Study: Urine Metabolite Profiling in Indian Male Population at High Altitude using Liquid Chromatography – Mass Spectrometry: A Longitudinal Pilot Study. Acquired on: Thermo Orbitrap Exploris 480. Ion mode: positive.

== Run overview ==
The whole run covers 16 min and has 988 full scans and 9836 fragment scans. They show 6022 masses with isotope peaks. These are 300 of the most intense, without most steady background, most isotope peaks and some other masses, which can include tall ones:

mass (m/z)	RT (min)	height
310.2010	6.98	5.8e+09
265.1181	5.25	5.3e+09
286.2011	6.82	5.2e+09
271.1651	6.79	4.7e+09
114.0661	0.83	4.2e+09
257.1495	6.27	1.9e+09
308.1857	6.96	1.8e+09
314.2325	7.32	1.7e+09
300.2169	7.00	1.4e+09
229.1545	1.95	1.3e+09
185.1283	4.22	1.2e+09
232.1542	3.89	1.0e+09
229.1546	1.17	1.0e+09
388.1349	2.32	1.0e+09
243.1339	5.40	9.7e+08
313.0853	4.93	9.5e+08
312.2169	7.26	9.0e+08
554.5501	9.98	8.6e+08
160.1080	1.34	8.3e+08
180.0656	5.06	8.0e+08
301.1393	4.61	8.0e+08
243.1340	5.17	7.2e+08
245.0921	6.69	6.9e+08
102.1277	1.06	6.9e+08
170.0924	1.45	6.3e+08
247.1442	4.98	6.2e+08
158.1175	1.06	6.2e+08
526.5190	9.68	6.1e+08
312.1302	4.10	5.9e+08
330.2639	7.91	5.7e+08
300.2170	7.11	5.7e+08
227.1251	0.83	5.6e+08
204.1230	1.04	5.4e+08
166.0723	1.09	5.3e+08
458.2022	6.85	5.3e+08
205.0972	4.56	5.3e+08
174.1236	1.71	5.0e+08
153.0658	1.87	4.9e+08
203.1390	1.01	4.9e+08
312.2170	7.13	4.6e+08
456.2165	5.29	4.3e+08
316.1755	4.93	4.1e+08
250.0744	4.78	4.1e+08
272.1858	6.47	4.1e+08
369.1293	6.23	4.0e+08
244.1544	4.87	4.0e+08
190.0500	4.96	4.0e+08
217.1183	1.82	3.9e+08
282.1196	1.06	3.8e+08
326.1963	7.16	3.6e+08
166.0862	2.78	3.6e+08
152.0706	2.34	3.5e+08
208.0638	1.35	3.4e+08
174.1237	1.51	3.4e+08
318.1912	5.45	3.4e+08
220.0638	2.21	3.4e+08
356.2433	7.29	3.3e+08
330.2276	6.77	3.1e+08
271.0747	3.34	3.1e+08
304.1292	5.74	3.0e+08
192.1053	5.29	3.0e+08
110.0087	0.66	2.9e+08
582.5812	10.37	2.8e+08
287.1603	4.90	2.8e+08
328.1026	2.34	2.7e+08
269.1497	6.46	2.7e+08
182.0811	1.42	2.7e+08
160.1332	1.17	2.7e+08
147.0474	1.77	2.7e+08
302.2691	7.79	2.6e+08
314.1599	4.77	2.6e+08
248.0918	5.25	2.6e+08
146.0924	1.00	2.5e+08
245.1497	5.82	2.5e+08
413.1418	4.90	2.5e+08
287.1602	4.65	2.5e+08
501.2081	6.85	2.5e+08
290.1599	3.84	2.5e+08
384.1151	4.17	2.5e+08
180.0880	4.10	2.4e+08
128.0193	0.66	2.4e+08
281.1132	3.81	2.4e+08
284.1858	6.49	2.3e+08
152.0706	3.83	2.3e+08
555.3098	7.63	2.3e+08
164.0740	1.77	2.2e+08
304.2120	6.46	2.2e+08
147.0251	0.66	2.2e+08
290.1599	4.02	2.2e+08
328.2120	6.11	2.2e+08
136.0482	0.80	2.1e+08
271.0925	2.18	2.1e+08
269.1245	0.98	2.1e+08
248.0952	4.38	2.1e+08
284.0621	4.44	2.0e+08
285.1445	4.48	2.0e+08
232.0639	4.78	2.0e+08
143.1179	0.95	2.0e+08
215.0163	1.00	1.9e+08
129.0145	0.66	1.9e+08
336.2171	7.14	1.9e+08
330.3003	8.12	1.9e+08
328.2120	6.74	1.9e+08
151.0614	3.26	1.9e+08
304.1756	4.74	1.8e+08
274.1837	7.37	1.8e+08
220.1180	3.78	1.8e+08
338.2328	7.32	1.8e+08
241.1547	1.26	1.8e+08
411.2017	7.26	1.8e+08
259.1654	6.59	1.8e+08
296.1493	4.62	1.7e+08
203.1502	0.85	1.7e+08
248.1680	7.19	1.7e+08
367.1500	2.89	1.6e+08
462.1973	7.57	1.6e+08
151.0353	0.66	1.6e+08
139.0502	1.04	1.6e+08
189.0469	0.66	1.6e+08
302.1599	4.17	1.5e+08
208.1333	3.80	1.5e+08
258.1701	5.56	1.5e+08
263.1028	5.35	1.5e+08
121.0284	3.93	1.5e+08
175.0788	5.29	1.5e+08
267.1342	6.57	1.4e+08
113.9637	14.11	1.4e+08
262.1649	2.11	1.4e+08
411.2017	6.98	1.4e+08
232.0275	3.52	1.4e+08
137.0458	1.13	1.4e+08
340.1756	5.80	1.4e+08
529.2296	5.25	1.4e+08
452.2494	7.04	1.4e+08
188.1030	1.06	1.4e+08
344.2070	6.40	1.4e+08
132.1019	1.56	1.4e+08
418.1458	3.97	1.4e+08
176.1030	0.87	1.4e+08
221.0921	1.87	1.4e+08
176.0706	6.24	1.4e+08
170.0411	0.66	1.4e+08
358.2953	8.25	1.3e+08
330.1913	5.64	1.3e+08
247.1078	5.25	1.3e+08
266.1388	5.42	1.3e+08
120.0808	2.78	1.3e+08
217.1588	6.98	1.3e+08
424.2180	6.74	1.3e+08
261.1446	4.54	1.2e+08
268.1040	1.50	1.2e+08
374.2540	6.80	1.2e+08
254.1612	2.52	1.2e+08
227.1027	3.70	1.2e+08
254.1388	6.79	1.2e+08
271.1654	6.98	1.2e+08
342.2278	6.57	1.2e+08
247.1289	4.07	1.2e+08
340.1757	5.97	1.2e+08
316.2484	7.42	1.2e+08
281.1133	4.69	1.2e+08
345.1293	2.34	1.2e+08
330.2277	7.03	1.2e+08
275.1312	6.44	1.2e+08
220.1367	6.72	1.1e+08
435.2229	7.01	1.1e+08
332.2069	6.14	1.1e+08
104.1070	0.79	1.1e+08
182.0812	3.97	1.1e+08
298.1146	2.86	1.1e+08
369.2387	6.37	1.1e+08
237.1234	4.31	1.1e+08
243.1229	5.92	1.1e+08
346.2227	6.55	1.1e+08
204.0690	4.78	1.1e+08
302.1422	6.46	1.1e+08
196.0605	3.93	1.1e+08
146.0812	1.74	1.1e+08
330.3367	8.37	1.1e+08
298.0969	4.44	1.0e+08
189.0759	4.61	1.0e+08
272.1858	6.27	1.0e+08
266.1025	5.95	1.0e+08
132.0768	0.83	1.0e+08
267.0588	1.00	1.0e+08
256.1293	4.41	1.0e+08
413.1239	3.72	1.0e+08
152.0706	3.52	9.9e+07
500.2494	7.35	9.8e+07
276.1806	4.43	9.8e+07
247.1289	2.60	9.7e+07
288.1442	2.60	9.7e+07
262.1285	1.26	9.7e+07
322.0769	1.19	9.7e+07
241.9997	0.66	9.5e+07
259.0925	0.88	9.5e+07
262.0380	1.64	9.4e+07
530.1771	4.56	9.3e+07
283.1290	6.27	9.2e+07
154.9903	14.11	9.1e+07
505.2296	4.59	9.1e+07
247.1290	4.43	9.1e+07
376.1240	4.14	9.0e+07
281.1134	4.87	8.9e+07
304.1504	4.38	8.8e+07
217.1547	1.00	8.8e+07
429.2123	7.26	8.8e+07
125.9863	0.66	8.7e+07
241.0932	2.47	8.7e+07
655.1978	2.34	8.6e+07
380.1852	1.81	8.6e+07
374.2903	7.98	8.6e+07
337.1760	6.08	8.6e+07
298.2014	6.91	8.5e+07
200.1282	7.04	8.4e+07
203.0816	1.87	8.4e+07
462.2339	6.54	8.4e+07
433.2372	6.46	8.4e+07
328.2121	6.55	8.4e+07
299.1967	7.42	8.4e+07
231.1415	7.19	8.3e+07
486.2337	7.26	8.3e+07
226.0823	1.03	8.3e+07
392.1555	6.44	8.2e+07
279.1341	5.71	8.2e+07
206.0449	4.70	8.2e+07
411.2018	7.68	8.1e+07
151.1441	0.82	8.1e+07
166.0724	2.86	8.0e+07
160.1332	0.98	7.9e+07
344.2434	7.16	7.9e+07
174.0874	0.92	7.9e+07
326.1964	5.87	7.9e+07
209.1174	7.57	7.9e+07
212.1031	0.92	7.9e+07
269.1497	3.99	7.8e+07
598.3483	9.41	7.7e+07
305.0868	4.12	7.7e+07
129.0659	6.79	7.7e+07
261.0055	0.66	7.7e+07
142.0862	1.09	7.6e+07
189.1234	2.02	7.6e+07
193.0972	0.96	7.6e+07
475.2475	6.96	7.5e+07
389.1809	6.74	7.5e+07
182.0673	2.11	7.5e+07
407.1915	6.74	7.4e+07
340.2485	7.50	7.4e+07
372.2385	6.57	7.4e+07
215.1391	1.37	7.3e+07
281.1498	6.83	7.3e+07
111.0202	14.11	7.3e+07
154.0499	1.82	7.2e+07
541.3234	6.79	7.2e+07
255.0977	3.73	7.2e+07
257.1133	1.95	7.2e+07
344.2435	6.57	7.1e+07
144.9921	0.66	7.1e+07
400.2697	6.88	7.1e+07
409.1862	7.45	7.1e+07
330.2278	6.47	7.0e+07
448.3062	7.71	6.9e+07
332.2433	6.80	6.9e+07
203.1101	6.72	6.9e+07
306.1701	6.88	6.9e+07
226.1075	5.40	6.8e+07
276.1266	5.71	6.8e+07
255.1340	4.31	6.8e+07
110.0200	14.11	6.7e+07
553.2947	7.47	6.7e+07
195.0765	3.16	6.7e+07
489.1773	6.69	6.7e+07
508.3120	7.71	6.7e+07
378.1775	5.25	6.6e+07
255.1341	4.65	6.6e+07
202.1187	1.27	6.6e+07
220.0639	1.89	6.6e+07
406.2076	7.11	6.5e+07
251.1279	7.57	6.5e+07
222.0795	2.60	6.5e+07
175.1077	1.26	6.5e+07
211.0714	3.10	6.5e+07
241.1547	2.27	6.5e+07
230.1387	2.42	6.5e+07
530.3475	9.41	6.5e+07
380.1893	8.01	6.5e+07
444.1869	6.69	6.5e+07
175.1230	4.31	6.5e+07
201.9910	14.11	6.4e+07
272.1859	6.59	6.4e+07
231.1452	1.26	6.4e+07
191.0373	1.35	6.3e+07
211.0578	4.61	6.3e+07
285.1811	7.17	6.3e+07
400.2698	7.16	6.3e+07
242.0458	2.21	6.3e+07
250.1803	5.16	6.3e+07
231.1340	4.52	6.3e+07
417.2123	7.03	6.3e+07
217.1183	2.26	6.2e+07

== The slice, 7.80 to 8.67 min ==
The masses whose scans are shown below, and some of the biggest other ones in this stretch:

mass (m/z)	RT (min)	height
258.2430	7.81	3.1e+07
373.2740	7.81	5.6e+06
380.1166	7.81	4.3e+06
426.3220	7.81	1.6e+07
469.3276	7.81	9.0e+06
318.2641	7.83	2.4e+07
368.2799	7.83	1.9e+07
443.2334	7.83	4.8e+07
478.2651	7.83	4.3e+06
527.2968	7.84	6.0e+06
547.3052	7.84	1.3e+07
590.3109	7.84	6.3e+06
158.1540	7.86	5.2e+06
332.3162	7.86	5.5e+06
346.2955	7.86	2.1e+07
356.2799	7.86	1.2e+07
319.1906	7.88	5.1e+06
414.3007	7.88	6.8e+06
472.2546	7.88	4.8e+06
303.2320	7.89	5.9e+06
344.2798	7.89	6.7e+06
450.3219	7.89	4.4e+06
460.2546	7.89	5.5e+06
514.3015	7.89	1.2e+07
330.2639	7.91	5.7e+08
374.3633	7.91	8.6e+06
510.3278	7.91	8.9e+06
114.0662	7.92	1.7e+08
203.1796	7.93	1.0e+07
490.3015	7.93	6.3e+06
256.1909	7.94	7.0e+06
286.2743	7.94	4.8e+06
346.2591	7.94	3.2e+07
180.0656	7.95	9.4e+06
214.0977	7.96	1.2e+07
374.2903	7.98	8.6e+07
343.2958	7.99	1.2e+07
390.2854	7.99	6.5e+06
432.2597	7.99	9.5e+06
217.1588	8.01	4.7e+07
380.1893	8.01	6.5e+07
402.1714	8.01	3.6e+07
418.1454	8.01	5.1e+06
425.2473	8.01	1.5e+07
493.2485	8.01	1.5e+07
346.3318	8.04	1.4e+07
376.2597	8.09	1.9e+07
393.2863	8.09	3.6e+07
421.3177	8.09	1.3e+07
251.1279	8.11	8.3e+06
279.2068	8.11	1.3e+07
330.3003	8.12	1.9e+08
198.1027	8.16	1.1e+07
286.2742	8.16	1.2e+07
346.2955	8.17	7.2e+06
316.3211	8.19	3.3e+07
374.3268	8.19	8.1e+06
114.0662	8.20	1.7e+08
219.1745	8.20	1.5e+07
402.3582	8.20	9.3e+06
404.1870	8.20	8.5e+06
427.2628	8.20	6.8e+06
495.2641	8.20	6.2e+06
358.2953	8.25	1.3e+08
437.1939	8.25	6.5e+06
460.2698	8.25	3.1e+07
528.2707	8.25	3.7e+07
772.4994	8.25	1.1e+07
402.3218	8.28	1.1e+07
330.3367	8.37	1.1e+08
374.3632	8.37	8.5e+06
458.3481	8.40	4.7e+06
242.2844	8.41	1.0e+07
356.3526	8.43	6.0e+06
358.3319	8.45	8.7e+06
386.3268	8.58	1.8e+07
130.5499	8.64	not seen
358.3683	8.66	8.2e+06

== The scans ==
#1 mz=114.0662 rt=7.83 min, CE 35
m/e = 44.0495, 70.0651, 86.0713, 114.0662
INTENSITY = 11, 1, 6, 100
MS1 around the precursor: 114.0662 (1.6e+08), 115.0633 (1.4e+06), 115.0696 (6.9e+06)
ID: Ion C4H8N3O+, likely [M+H]+ of C4H7N3O; structure open. Estimated probability 0.85.
Fragment ions:
  114.0662 precursor
  86.0713 C3H8N3+
  44.0495 C2H6N+
Structure candidates for C4H7N3O [M+H]+, most likely first:
  Creatinine, CN1CC(=O)NC1=N 0.36
  not listed 0.64

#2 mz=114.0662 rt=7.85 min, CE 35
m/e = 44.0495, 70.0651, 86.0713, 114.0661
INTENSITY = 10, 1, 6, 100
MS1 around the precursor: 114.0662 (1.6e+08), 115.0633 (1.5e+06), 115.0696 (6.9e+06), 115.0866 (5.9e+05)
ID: Ion C4H8N3O+, likely [M+H]+ of C4H7N3O; structure open. Estimated probability 0.85.
Fragment ions:
  114.0661 precursor
  86.0713 C3H8N3+
  44.0495 C2H6N+
Structure candidates for C4H7N3O [M+H]+, most likely first:
  Creatinine, CN1CC(=O)NC1=N 0.36
  not listed 0.64

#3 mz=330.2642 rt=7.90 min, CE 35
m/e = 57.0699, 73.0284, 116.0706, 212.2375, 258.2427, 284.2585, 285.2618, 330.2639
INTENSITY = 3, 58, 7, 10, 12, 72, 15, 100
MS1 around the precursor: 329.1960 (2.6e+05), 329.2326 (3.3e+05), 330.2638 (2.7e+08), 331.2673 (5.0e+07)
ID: Ion formula C18H36NO4+; adduct and structure open. Estimated probability 0.96. Likely class: Carboxylic acids and derivatives.
Fragment ions:
  330.2639 precursor
  284.2585 C17H34NO2+
  258.2427 C15H32NO2+
  212.2375 C14H30N+
  116.0706 C5H10NO2+
  73.0284 C3H5O2+
  57.0699 C4H9+

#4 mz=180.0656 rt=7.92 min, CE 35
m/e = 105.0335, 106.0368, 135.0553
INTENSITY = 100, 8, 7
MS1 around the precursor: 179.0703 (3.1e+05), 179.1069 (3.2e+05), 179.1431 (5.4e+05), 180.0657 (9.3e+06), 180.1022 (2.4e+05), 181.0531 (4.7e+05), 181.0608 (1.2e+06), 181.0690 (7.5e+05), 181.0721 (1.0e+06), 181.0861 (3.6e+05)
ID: Ion formula C9H10NO3+; adduct and structure open. Estimated probability 1.00.
Fragment ions:
  105.0335 C7H5O+

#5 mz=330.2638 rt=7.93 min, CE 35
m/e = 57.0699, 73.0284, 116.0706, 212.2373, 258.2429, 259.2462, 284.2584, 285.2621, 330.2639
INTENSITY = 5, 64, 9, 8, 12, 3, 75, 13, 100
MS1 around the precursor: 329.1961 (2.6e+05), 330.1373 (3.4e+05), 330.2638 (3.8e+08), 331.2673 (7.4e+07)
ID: Ion formula C18H36NO4+; adduct and structure open. Estimated probability 0.96.
Fragment ions:
  330.2639 precursor
  284.2584 C17H34NO2+
  258.2429 C15H32NO2+
  212.2373 C14H30N+
  116.0706 C5H10NO2+
  73.0284 C3H5O2+
  57.0699 C4H9+

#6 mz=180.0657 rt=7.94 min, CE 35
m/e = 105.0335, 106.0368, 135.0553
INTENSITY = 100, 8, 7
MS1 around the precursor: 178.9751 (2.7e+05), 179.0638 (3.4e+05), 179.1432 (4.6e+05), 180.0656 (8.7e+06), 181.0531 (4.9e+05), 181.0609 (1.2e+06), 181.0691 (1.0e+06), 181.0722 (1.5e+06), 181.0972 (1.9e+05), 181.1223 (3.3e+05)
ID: Ion formula C9H10NO3+; adduct and structure open. Estimated probability 1.00. Likely class: Benzene and substituted derivatives.
Fragment ions:
  105.0335 C7H5O+

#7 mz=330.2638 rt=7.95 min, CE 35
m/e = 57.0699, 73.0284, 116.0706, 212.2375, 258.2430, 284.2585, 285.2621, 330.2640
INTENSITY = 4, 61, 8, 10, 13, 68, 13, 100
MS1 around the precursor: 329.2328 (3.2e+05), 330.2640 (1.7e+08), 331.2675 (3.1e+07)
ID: Ion formula C18H36NO4+; adduct and structure open. Estimated probability 0.96. Likely class: Carboxylic acids and derivatives.
Fragment ions:
  330.2640 precursor
  284.2585 C17H34NO2+
  258.2430 C15H32NO2+
  212.2375 C14H30N+
  116.0706 C5H10NO2+
  73.0284 C3H5O2+
  57.0699 C4H9+

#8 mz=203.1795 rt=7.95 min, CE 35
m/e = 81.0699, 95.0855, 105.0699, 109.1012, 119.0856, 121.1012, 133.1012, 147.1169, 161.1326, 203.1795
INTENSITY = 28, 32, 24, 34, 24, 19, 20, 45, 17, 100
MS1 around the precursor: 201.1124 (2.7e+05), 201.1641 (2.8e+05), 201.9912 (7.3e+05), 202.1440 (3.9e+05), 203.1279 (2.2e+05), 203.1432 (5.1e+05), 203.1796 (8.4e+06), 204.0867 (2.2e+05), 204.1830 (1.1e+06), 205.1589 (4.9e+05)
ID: Ion formula C15H23+; adduct and structure open. May be an in-source fragment. Estimated probability 1.00.
Fragment ions:
  203.1795 precursor
  161.1326 C12H17+
  147.1169 C11H15+
  133.1012 C10H13+
  121.1012 C9H13+
  119.0856 C9H11+
  109.1012 C8H13+
  105.0699 C8H9+
  95.0855 C7H11+
  81.0699 C6H9+

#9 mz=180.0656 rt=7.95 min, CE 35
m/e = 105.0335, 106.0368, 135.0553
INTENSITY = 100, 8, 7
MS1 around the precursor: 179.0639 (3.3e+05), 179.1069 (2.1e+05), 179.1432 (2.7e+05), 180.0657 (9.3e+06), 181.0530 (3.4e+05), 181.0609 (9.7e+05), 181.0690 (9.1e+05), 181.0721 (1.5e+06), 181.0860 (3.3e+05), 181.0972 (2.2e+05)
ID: Ion formula C9H10NO3+; adduct and structure open. Estimated probability 1.00. Likely class: Benzene and substituted derivatives.
Fragment ions:
  105.0335 C7H5O+

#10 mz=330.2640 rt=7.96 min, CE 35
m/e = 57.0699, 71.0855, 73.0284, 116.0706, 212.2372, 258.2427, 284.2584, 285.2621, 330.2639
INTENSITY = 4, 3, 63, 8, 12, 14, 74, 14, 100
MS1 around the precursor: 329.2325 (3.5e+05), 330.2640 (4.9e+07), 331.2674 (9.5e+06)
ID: Ion formula C18H36NO4+; adduct and structure open. Estimated probability 0.96. Likely class: Carboxylic acids and derivatives.
Fragment ions:
  330.2639 precursor
  284.2584 C17H34NO2+
  258.2427 C15H32NO2+
  212.2372 C14H30N+
  116.0706 C5H10NO2+
  73.0284 C3H5O2+
  71.0855 C5H11+
  57.0699 C4H9+

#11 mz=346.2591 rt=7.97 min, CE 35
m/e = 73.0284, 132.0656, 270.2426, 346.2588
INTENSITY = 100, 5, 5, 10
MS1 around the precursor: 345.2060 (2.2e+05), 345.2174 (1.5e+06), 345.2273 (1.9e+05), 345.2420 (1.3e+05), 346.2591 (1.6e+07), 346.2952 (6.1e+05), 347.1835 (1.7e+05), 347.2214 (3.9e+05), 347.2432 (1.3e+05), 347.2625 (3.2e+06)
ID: Ion formula C18H36NO5+; adduct and structure open. Estimated probability 0.98.
Fragment ions:
  346.2588 precursor
  270.2426 C16H32NO2+
  132.0656 C5H10NO3+
  73.0284 C3H5O2+

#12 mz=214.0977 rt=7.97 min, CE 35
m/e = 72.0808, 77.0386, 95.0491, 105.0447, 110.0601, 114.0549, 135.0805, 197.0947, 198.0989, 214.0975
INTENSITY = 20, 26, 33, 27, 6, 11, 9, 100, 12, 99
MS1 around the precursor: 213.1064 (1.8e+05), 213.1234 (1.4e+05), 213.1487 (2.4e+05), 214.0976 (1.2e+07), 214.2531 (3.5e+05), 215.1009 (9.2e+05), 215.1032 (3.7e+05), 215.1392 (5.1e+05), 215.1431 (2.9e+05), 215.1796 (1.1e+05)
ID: Ion C12H12N3O+, likely [M+H]+ of C12H11N3O; structure open. Estimated probability 0.99.
Fragment ions:
  214.0975 precursor
  197.0947 C12H11N3+•
  110.0601 C6H8NO+
  105.0447 C6H5N2+
  95.0491 C6H7O+
  77.0386 C6H5+
Structure candidates for C12H11N3O [M+H]+, most likely first:
  ONc1ccc(N=Nc2ccccc2)cc1 (in silico) 0.16
  (4-aminophenyl)imino-oxido-phenylazanium, Nc1ccc(N=[N+]([O-])c2ccccc2)cc1 0.09
  (4-aminophenyl)-oxido-phenyliminoazanium, Nc1ccc([N+]([O-])=Nc2ccccc2)cc1 0.04
  not listed 0.71

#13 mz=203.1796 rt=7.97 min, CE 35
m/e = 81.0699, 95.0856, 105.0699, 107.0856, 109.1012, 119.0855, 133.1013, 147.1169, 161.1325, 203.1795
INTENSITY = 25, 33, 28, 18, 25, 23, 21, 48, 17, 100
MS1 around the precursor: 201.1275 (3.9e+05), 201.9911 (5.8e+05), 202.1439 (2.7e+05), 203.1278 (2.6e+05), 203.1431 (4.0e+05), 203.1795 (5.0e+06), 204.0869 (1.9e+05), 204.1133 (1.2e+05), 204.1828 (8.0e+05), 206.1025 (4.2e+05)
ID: Ion formula C15H23+; adduct and structure open. May be an in-source fragment. Estimated probability 1.00.
Fragment ions:
  203.1795 precursor
  161.1325 C12H17+
  147.1169 C11H15+
  133.1013 C10H13+
  119.0855 C9H11+
  109.1012 C8H13+
  107.0856 C8H11+
  105.0699 C8H9+
  95.0856 C7H11+
  81.0699 C6H9+

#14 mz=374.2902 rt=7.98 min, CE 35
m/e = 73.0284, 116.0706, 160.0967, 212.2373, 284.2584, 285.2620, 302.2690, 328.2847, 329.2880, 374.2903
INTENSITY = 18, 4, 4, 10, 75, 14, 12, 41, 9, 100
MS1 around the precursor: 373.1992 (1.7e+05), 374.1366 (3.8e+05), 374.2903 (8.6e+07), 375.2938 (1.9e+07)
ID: Ion formula probably C20H40NO5+. Estimated probability 0.74.
Fragment ions:
  374.2903 precursor
  328.2847 C19H38NO3+
  302.2690 C17H36NO3+
  284.2584 C17H34NO2+
  212.2373 C14H30N+
  160.0967 C7H14NO3+
  116.0706 C5H10NO2+
  73.0284 C3H5O2+

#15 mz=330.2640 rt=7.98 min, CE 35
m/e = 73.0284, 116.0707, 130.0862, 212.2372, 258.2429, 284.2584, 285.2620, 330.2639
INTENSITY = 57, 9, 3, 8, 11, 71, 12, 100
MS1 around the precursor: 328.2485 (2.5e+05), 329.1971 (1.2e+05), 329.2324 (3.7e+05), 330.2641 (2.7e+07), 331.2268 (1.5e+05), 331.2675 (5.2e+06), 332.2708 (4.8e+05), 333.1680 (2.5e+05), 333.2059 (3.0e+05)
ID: Ion formula C18H36NO4+; adduct and structure open. Estimated probability 0.96.
Fragment ions:
  330.2639 precursor
  284.2584 C17H34NO2+
  258.2429 C15H32NO2+
  212.2372 C14H30N+
  130.0862 C6H12NO2+
  116.0707 C5H10NO2+
  73.0284 C3H5O2+

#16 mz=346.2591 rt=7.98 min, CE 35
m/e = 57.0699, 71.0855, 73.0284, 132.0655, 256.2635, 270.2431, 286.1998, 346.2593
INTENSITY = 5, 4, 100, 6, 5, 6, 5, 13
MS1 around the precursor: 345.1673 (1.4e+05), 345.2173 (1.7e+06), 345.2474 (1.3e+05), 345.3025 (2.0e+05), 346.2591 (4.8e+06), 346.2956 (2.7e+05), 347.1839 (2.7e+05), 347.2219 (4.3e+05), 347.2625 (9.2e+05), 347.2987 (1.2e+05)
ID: Ion formula C18H36NO5+; adduct and structure open. Estimated probability 0.98.
Fragment ions:
  346.2593 precursor
  270.2431 C16H32NO2+
  256.2635 C16H34NO+
  132.0655 C5H10NO3+
  73.0284 C3H5O2+
  71.0855 C5H11+
  57.0699 C4H9+

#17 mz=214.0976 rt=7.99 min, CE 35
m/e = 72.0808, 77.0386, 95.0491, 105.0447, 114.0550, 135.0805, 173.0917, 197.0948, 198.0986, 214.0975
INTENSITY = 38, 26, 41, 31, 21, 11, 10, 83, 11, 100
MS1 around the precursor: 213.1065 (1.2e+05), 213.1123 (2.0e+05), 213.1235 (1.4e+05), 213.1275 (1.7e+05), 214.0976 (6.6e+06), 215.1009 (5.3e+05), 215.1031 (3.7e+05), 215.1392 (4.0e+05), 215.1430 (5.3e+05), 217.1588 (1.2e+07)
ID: Ion C12H12N3O+, likely [M+H]+ of C12H11N3O; structure open. Estimated probability 0.98.
Fragment ions:
  214.0975 precursor
  197.0948 C12H11N3+•
  105.0447 C6H5N2+
  95.0491 C6H7O+
  77.0386 C6H5+
Structure candidates for C12H11N3O [M+H]+, most likely first:
  ONc1ccc(N=Nc2ccccc2)cc1 (in silico) 0.16
  (4-aminophenyl)imino-oxido-phenylazanium, Nc1ccc(N=[N+]([O-])c2ccccc2)cc1 0.09
  (4-aminophenyl)-oxido-phenyliminoazanium, Nc1ccc([N+]([O-])=Nc2ccccc2)cc1 0.04
  not listed 0.71

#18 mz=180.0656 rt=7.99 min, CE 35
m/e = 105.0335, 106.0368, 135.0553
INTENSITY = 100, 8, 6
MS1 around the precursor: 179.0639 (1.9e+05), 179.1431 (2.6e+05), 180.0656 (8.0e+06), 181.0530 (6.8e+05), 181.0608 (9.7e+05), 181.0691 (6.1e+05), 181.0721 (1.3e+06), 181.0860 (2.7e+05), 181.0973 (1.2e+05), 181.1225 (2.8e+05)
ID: Ion formula C9H10NO3+; adduct and structure open. Estimated probability 1.00. Likely class: Benzene and substituted derivatives.
Fragment ions:
  105.0335 C7H5O+

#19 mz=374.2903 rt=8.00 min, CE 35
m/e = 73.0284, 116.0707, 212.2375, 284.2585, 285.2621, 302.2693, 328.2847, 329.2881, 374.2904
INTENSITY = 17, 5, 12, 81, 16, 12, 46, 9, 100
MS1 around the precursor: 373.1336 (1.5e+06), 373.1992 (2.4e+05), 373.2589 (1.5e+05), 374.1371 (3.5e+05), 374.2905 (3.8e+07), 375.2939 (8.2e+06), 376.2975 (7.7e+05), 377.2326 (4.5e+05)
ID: Ion formula probably C20H40NO5+. Estimated probability 0.74.
Fragment ions:
  374.2904 precursor
  328.2847 C19H38NO3+
  302.2693 C17H36NO3+
  284.2585 C17H34NO2+
  212.2375 C14H30N+
  116.0707 C5H10NO2+
  73.0284 C3H5O2+

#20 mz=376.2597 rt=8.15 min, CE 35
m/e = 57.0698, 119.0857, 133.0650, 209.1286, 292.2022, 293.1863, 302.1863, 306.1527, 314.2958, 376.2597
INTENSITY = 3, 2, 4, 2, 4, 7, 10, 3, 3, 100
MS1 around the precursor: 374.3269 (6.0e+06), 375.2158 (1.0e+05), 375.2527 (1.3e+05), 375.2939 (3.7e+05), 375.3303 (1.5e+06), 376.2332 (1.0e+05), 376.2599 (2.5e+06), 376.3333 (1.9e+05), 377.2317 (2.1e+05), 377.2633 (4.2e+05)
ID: Ion formula probably C21H34N3O3+. Estimated probability 0.77.
Fragment ions:
  376.2597 precursor
  302.1863 C17H24N3O2+
  293.1863 C16H25N2O3+
  292.2022 C16H26N3O2+
  209.1286 C11H17N2O2+
  133.0650 C9H9O+
  119.0857 C9H11+
  57.0698 C4H9+

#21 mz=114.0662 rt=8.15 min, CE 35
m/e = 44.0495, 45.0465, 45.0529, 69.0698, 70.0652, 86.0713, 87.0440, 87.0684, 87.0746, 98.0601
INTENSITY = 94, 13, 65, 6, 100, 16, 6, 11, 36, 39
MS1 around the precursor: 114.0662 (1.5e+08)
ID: Ion C4H8N3O+, likely [M+H]+ of C4H7N3O; structure open.

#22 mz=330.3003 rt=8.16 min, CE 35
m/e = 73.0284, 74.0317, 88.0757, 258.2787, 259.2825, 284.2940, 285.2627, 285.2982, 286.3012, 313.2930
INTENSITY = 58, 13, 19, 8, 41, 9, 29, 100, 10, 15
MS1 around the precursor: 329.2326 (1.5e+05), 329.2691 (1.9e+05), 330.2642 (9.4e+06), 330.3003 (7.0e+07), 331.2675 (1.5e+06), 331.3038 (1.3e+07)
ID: Ion formula probably C19H40NO3+. Some main peaks are unassigned, so the spectrum may be mixed.

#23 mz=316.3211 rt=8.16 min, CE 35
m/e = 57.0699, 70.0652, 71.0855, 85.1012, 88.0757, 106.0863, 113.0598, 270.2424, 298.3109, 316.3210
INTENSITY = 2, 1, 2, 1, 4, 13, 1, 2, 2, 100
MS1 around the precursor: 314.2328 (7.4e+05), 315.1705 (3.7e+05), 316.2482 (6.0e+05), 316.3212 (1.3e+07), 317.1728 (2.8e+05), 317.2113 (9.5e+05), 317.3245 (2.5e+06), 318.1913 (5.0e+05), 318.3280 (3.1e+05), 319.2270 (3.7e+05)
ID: [M+H]+ of C19H41NO2; a weak lead is 2-[2-hydroxyethyl(pentadecyl)amino]ethanol, CCCCCCCCCCCCCCCN(CCO)CCO or something close to it. Estimated probability 0.52.
Fragment ions:
  316.3210 precursor
  298.3109 C19H40NO+
  106.0863 C4H12NO2+
  88.0757 C4H10NO+
  85.1012 C6H13+
  71.0855 C5H11+
  70.0652 C4H8N+
  57.0699 C4H9+

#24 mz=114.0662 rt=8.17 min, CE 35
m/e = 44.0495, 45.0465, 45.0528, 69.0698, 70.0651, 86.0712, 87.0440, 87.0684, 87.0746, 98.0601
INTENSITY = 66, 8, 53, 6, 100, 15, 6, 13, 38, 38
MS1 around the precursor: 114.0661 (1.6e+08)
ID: Ion C4H8N3O+, likely [M+H]+ of C4H7N3O; structure open.

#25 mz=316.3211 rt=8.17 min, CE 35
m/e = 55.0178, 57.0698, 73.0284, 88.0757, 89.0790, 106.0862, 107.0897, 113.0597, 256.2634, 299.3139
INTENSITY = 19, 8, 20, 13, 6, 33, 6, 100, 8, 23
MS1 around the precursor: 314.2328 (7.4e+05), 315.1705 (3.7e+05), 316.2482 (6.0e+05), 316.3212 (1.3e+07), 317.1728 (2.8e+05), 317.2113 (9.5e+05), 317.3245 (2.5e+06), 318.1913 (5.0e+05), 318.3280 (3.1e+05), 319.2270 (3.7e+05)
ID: Ion formula C19H42NO2+; adduct and structure open.

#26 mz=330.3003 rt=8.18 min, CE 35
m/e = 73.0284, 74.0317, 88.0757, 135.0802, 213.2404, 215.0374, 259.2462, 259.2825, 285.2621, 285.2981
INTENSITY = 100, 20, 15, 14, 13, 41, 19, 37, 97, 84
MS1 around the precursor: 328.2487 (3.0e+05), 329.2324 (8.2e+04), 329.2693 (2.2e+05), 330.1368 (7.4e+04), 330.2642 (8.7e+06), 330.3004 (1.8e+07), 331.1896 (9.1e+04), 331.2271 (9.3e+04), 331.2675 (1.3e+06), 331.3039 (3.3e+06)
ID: Ion formula probably C19H40NO3+. Some main peaks are unassigned, so the spectrum may be mixed.

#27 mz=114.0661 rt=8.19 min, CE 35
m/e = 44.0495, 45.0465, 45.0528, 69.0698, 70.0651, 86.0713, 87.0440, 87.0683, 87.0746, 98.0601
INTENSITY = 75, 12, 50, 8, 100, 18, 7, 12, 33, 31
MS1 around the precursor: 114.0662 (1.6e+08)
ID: Ion C4H8N3O+, likely [M+H]+ of C4H7N3O; structure open.

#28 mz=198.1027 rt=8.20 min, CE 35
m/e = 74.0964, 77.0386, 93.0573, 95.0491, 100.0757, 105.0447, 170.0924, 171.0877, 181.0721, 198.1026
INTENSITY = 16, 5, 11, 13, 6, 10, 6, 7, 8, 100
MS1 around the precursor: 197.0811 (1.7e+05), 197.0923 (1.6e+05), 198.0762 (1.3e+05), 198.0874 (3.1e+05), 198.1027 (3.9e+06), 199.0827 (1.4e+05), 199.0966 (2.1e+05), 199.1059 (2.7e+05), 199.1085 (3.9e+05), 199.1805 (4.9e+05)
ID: Ion C12H12N3+, likely [M+H]+ of C12H11N3; structure open.

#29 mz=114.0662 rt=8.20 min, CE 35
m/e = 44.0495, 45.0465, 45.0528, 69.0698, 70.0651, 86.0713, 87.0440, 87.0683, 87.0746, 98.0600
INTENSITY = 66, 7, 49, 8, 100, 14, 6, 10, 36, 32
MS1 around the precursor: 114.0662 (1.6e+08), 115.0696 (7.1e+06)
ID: Ion C4H8N3O+, likely [M+H]+ of C4H7N3O; structure open.

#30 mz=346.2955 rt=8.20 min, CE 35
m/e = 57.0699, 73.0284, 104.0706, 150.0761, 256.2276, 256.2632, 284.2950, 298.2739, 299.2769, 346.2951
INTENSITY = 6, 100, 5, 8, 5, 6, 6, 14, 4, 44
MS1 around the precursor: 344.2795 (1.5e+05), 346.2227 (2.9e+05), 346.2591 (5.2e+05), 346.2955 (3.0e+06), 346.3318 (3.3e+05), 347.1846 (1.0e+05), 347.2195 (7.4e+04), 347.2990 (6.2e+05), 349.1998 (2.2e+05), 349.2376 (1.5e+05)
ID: Ion formula probably C19H40NO4+. This scan alone may not settle the call. Estimated probability 0.84.
Fragment ions:
  346.2951 precursor
  298.2739 C18H36NO2+
  284.2950 C18H38NO+
  256.2632 C16H34NO+
  256.2276 C15H30NO2+
  150.0761 C5H12NO4+
  104.0706 C4H10NO2+
  73.0284 C3H5O2+
  57.0699 C4H9+

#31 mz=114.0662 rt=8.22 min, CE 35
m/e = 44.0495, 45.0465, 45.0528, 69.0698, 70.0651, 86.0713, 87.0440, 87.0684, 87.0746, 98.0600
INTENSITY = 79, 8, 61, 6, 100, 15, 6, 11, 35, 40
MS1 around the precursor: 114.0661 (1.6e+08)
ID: Ion C4H8N3O+, likely [M+H]+ of C4H7N3O; structure open.

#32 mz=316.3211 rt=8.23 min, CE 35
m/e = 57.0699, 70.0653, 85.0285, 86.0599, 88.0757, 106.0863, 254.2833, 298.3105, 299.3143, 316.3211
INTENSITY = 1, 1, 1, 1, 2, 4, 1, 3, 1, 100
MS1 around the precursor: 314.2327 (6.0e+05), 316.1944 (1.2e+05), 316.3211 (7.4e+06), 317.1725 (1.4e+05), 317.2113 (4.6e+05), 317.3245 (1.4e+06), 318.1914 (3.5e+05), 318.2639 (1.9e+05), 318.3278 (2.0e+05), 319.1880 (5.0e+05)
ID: [M+H]+ of C19H41NO2; a weak lead is 2-[2-hydroxyethyl(pentadecyl)amino]ethanol, CCCCCCCCCCCCCCCN(CCO)CCO or something close to it. Estimated probability 0.51.
Fragment ions:
  316.3211 precursor
  298.3105 C19H40NO+
  254.2833 C17H36N+
  106.0863 C4H12NO2+
  88.0757 C4H10NO+
  86.0599 C4H8NO+
  70.0653 C4H8N+
  57.0699 C4H9+

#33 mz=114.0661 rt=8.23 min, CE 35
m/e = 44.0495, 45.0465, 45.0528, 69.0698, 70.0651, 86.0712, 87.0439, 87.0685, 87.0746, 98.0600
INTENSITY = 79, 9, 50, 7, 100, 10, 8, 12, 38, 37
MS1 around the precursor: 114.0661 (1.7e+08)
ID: Ion C4H8N3O+, likely [M+H]+ of C4H7N3O; structure open.

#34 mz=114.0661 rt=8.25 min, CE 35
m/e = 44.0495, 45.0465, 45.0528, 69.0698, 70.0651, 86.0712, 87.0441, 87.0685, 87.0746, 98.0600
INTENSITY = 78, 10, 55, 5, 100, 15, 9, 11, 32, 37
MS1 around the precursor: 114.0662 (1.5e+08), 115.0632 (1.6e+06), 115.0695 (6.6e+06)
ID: Ion C4H8N3O+, likely [M+H]+ of C4H7N3O; structure open.

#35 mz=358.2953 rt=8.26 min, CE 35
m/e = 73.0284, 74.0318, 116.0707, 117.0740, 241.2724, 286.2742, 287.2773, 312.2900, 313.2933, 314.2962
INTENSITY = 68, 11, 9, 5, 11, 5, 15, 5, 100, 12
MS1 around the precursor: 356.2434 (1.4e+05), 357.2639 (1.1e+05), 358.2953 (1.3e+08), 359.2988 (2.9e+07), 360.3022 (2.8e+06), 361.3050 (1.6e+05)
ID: Fragments with one fitting formula: 116.0707 C5H10NO2+, 73.0284 C3H5O2+.

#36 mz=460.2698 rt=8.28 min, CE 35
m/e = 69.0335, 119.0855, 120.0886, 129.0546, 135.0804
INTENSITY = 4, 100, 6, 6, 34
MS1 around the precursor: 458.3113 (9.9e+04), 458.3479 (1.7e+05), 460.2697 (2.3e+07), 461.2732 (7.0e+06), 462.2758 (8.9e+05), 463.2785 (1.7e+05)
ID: Tentative formulas, best first: C26H38NO6+ 0.88. If C26H38NO6+: fragments: 135.0804 C9H11O+, 129.0546 C6H9O3+, 119.0855 C9H11+, 69.0335 C4H5O+. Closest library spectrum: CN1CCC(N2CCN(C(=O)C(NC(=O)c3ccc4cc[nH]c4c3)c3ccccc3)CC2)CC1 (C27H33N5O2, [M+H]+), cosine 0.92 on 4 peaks; too weak to name it.

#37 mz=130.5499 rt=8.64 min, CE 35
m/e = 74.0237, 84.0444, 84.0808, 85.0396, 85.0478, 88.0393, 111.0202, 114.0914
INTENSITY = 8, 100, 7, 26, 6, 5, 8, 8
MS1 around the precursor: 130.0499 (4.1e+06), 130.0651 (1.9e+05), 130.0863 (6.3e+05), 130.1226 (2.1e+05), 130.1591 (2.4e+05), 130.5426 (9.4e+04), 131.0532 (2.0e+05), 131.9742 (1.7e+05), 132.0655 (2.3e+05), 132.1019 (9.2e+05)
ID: No confident match or formula.

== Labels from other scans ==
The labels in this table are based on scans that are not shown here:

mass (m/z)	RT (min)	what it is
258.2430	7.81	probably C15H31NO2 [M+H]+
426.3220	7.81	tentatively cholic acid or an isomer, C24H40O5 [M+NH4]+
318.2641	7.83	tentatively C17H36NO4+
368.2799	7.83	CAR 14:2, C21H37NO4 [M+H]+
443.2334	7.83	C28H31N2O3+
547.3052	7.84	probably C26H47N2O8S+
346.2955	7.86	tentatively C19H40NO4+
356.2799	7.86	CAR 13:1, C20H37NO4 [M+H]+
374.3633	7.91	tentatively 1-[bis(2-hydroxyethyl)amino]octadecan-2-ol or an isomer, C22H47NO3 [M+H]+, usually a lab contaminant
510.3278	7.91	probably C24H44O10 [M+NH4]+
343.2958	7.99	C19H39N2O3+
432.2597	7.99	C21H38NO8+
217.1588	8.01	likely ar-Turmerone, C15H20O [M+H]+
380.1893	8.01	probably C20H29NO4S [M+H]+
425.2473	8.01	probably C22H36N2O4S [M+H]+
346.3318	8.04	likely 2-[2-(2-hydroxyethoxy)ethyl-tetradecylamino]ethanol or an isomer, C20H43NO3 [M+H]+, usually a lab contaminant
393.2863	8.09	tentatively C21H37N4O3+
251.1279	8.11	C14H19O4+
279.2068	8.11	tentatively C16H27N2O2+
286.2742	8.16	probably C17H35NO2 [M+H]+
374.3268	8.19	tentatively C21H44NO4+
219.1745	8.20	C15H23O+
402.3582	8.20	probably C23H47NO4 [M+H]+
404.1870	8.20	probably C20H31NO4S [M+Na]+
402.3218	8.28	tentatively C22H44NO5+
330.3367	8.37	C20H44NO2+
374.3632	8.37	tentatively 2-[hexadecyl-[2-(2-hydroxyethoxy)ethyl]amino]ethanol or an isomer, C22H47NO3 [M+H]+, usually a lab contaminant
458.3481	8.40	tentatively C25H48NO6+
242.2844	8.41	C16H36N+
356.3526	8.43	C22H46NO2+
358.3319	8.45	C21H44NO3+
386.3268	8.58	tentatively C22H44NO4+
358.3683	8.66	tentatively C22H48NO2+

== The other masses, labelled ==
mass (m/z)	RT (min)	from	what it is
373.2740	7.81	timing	probably [M+H-2H2O]+ of the molecule that gives 426.3220 (tentatively cholic acid or an isomer)
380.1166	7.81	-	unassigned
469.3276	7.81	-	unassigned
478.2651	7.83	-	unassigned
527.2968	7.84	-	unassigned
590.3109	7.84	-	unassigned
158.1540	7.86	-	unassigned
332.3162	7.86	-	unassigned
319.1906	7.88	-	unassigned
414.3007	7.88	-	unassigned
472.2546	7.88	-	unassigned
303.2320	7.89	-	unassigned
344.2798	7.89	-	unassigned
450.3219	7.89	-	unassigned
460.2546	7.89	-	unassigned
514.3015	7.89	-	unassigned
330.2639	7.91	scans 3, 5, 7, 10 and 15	C18H36NO4+
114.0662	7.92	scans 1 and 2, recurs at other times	probably C4H7N3O [M+H]+ (perhaps background, or a peak's tail)
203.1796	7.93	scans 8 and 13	C15H23+
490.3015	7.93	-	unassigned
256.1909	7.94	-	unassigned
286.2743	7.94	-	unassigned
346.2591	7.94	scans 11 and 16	C18H36NO5+
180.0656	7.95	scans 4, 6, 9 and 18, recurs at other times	C9H10NO3+ (perhaps background, or a peak's tail)
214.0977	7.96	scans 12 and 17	probably C12H11N3O [M+H]+
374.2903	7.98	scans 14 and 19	tentatively C20H40NO5+
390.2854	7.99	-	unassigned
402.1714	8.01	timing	probably [M+Na]+ of the molecule that gives 380.1893 (C20H29NO4S)
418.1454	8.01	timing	probably [M+K]+ of the molecule that gives 380.1893 (C20H29NO4S)
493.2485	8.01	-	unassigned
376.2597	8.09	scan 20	tentatively C21H34N3O3+
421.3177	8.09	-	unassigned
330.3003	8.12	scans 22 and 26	tentatively C19H40NO3+ (the spectrum may be mixed)
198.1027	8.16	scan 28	probably C12H11N3 [M+H]+
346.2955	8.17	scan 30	tentatively C19H40NO4+
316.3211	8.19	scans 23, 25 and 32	tentatively 2-[2-hydroxyethyl(pentadecyl)amino]ethanol or an isomer, C19H41NO2 [M+H]+, usually a lab contaminant
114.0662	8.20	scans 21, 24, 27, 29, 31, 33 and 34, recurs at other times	probably C4H7N3O [M+H]+ (perhaps background, or a peak's tail)
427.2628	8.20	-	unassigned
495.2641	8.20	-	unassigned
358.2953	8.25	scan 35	unassigned
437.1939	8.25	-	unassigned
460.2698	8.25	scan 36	unassigned
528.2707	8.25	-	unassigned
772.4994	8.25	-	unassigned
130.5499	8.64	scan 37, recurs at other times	unassigned (perhaps background, or a peak's tail)

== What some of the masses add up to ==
- At 7.81 min, 2 masses probably come from one molecule, tentatively cholic acid or an isomer (C24H40O5): 426.3220 [M+NH4]+ and 373.2740 [M+H-2H2O]+.
- At 8.01 min, 3 masses probably come from one molecule, C20H29NO4S: 380.1893 [M+H]+, 402.1714 [M+Na]+ and 418.1454 [M+K]+.